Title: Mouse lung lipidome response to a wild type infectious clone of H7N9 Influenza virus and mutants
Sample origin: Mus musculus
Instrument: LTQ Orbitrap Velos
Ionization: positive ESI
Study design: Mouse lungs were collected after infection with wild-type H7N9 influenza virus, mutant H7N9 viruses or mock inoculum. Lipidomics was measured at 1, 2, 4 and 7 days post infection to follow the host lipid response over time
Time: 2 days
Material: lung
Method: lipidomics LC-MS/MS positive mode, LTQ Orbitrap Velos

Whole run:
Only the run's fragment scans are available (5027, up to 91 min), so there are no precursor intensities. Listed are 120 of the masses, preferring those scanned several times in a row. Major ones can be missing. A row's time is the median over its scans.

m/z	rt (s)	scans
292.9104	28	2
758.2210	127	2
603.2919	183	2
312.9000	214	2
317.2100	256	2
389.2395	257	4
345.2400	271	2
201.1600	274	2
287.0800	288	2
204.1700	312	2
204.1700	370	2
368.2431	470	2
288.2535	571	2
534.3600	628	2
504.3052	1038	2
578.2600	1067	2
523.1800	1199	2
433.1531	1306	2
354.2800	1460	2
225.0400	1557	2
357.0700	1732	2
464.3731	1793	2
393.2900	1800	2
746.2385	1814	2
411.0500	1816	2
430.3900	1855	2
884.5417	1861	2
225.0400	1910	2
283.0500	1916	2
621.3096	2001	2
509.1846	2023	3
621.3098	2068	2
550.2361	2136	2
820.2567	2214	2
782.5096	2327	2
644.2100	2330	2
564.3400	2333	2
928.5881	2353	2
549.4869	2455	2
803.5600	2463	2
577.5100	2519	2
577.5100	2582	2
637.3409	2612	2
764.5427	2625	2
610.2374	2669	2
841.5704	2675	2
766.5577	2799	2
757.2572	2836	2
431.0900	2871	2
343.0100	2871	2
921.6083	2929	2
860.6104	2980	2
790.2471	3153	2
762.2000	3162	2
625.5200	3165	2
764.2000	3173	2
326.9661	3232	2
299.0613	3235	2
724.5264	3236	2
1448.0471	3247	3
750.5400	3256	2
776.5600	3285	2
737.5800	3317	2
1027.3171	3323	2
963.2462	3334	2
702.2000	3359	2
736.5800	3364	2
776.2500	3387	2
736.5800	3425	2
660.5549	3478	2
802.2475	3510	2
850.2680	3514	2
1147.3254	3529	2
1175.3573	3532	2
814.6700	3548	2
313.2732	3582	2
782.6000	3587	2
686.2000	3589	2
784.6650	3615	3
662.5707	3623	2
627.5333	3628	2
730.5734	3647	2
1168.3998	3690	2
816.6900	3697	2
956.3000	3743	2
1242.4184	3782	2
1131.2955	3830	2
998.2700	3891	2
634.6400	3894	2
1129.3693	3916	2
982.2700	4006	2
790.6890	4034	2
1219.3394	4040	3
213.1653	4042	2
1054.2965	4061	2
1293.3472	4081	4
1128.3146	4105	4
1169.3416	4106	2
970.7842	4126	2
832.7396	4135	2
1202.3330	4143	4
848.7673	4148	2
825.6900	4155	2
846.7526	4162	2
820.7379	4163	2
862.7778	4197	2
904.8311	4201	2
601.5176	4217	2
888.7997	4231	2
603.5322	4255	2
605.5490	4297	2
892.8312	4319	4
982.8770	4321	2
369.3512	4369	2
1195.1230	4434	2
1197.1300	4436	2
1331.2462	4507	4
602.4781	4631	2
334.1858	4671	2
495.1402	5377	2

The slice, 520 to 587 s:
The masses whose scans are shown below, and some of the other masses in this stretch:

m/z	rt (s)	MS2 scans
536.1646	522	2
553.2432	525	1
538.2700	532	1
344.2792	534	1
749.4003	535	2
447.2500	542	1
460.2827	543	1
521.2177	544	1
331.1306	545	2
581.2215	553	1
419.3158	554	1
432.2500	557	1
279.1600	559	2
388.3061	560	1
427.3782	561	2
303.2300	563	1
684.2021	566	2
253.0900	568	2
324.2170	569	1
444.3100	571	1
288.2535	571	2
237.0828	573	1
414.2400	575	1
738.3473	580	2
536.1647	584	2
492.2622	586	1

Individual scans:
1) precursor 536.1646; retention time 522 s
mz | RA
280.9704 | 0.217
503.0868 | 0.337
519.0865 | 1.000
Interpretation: Reads as siloxane background ion. This scan alone may not settle the call.

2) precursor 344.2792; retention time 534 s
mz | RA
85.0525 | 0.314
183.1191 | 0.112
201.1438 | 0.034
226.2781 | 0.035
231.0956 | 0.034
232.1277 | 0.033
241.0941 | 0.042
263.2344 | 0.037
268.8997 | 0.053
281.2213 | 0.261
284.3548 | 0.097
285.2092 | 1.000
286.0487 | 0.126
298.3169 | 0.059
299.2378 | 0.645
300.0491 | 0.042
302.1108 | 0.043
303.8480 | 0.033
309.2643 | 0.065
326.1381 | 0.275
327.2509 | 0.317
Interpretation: Ion formula probably C19H38NO4+. Some main peaks are unassigned, so the spectrum may be mixed.

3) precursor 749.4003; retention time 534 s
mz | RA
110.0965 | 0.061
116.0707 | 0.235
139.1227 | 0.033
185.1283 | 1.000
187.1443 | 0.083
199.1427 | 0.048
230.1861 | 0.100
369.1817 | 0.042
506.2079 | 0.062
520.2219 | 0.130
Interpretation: Low-mass fragments fit 116.0707 C5H10NO2+, 110.0965 C7H12N+. No confident formula. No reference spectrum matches.

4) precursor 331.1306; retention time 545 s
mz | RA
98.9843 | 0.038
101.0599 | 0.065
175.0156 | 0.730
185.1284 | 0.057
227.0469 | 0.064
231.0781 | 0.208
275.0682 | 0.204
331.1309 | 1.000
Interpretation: Ion formula probably C15H24O6P+.
Peaks:
m/z 98.9843 H4O4P+
m/z 101.0599 C5H9O2+
m/z 175.0156 C6H8O4P+
m/z 227.0469 C10H12O4P+
m/z 231.0781 C10H16O4P+
m/z 275.0682 C11H16O6P+ (loss of C4H8)
m/z 331.1309 C15H24O6P+ (precursor)
Ranked candidates for C15H23O6P [M+H]+:
0.15 CCCCOP(=O)(OCC1(CO)COC1)Oc1ccccc1 (in silico)
0.85 not listed

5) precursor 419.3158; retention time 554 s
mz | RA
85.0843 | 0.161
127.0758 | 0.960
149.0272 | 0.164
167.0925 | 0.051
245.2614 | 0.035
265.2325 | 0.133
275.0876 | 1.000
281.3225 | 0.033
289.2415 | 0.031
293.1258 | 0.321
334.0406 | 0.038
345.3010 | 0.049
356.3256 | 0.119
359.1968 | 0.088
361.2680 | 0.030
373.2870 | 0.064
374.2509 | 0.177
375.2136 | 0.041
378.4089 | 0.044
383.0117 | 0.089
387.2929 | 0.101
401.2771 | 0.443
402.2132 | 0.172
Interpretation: Ion formula probably C26H43O4+. Some main peaks are unassigned, so the spectrum may be mixed.

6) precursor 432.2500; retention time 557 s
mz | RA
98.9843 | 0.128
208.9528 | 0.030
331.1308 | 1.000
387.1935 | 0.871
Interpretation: Mass differences fit C2H7N to 387.1935. Ranked ion formulas (unconfirmed): C21H39NO6P+ 0.53. The first would be C21H38NO6P as [M+H]+. Under C21H39NO6P+: assigned product ions: 387.1935 C19H32O6P+, 331.1308 C15H24O6P+, 98.9843 H4O4P+. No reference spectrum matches.

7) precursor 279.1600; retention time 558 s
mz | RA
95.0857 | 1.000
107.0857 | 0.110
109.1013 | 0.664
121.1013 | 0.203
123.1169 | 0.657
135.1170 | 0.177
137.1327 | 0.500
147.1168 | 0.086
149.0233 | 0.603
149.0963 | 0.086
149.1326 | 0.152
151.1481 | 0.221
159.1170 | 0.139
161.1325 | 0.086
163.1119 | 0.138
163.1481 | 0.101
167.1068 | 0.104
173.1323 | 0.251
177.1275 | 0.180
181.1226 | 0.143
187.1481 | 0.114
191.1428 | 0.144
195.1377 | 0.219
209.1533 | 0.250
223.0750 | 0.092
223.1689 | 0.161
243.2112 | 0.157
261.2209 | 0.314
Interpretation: Ion C16H23O4+, likely [M+H]+ of C16H22O4; structure open. Class: Benzene and substituted derivatives.
Peaks:
m/z 95.0857 C7H11+
m/z 107.0857 C8H11+
m/z 109.1013 C8H13+
m/z 121.1013 C9H13+
m/z 123.1169 C9H15+
m/z 135.1170 C10H15+
m/z 137.1327 C10H17+
m/z 147.1168 C11H15+
m/z 149.0233 C8H5O3+
m/z 149.0963 C10H13O+
m/z 149.1326 C11H17+
m/z 151.1481 C11H19+
m/z 159.1170 C12H15+
m/z 161.1325 C12H17+
m/z 163.1119 C11H15O+
m/z 163.1481 C12H19+
m/z 167.1068 C10H15O2+
m/z 173.1323 C13H17+
m/z 177.1275 C12H17O+
m/z 181.1226 C11H17O2+ (loss of C5H6O2)
m/z 187.1481 C14H19+ (loss of C2H4O4)
m/z 191.1428 C13H19O+ (loss of C3H4O3)
m/z 195.1377 C12H19O2+ (loss of C4H4O2)
m/z 209.1533 C13H21O2+ (loss of C3H2O2)
m/z 223.1689 C14H23O2+ (loss of C2O2)

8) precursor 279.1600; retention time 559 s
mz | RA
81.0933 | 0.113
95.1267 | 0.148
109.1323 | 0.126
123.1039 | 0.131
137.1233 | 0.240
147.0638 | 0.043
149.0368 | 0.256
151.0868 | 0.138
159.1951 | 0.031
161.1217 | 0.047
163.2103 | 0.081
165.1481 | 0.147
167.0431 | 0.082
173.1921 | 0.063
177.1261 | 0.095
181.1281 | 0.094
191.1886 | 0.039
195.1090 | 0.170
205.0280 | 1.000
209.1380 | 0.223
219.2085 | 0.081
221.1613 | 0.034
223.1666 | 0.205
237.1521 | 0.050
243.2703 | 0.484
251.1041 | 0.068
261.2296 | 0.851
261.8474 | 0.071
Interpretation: Composition C16H23O4+; not identified further. This scan alone may not settle the call. Some main peaks are unassigned, so the spectrum may be mixed.

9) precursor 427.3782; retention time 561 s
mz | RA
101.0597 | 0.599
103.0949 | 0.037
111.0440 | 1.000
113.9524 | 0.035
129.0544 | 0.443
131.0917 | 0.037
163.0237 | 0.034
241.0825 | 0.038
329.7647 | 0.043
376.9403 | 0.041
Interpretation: Ion C26H51O4+, likely [M+H]+ of C26H50O4; structure open.
Peaks:
m/z 101.0597 C5H9O2+
m/z 111.0440 C6H7O2+
m/z 129.0544 C6H9O3+
Ranked candidates for C26H50O4 [M+H]+:
0.21 bis(8-methylnonyl) hexanedioate, CC(C)CCCCCCCOC(=O)CCCCC(=O)OCCCCCCCC(C)C
0.08 didecyl hexanedioate, CCCCCCCCCCOC(=O)CCCCC(=O)OCCCCCCCCCC
0.03 bis(5-methyl-2-propan-2-ylhexyl) hexanedioate, CC(C)CCC(COC(=O)CCCCC(=O)OCC(CCC(C)C)C(C)C)C(C)C
0.68 not listed

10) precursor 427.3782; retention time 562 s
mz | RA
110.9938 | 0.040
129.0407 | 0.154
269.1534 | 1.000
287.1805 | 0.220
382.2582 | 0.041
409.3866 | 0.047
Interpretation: Composition C26H51O4+; not identified further. This scan alone may not settle the call. Some main peaks are unassigned, so the spectrum may be mixed.

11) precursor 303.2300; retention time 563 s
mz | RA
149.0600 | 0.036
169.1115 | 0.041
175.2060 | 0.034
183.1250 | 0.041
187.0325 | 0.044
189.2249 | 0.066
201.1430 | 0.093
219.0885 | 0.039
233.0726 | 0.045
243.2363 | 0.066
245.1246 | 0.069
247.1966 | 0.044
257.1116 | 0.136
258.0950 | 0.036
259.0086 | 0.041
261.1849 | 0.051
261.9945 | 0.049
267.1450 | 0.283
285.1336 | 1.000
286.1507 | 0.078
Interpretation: Ion formula probably C20H31O2+. This scan alone may not settle the call. Some main peaks are unassigned, so the spectrum may be mixed.

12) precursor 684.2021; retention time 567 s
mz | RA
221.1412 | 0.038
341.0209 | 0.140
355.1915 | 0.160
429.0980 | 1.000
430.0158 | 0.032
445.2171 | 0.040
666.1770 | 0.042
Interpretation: Reads as siloxane background ion. This scan alone may not settle the call.

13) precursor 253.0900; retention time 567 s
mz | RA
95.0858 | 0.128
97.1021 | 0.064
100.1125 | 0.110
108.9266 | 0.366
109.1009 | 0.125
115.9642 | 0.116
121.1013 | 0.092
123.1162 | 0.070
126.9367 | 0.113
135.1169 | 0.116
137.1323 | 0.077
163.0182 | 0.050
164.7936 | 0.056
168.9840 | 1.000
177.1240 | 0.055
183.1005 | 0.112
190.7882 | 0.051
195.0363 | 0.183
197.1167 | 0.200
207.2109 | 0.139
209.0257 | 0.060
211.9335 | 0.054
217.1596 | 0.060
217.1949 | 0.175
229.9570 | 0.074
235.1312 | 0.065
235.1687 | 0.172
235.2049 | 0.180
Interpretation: Low-mass fragments fit 135.1169 C10H15+, 123.1162 C9H15+, 121.1013 C9H13+, 109.1009 C8H13+, 95.0858 C7H11+. No confident formula. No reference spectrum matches.

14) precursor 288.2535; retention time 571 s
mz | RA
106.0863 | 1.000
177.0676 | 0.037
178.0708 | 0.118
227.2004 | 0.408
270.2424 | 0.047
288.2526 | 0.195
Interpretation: [M+H]+ of C16H33NO3; probably Lauryl diethanolamide, CCCCCCCCCCCC(=O)N(CCO)CCO or a near isomer. Class: Fatty Acyls.
Peaks:
m/z 106.0863 C4H12NO2+
m/z 227.2004 C14H27O2+ (loss of C2H7NO)
m/z 270.2424 C16H32NO2+ (loss of H2O)
m/z 288.2526 C16H34NO3+ (precursor)
Ranked candidates for C16H33NO3 [M+H]+:
0.43 Lauryl diethanolamide, CCCCCCCCCCCC(=O)N(CCO)CCO
0.57 not listed

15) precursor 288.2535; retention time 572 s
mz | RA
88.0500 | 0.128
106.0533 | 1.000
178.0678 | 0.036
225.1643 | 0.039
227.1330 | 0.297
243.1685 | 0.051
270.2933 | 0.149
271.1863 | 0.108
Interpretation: Composition C16H34NO3+; not identified further. This scan alone may not settle the call. Some main peaks are unassigned, so the spectrum may be mixed.

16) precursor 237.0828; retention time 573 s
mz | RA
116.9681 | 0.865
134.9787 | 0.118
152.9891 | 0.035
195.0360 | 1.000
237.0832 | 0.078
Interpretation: Reads as inorganic or metal-containing ion.

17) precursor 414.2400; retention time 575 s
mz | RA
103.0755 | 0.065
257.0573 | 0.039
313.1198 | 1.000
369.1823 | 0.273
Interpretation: Mass differences fit C2H7N to 369.1823. Low-mass fragments fit 103.0755 C5H11O2+. Ranked ion formulas (unconfirmed): C21H37NO5P+ 0.32. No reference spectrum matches.

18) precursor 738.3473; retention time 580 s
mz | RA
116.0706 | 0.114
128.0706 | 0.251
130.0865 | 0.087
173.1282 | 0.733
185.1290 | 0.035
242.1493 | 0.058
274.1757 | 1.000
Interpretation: Low-mass fragments fit 130.0865 C6H12NO2+, 128.0706 C6H10NO2+, 116.0706 C5H10NO2+. No confident formula. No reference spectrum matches.

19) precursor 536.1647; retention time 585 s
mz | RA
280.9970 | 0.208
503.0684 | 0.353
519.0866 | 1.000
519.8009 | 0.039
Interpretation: Reads as siloxane background ion. This scan alone may not settle the call.

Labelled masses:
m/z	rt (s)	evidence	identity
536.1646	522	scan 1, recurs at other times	probably a siloxane background ion (perhaps background, or a peak's tail)
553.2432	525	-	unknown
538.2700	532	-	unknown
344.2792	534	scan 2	tentatively C19H38NO4+ (the spectrum may be mixed)
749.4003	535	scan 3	unknown
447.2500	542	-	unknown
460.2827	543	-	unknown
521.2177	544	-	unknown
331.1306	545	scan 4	tentatively C15H24O6P+
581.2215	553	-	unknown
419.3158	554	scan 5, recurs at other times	tentatively C26H43O4+ (the spectrum may be mixed) (perhaps background, or a peak's tail)
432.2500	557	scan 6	unknown
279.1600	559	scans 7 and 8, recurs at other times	probably C16H22O4 [M+H]+ (perhaps background, or a peak's tail)
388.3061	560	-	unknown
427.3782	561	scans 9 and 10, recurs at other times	probably C26H50O4 [M+H]+ (perhaps background, or a peak's tail)
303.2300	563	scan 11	tentatively C20H31O2+ (the spectrum may be mixed)
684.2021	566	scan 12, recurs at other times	probably a siloxane background ion (perhaps background, or a peak's tail)
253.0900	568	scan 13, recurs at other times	unknown (perhaps background, or a peak's tail)
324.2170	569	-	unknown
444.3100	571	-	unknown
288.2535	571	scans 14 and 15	likely Lauryl diethanolamide or an isomer, C16H33NO3 [M+H]+, usually a lab contaminant
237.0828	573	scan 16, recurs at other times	probably an inorganic or metal-containing ion (perhaps background, or a peak's tail)
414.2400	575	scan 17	unknown
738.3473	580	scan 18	unknown
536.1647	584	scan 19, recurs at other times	probably a siloxane background ion (perhaps background, or a peak's tail)
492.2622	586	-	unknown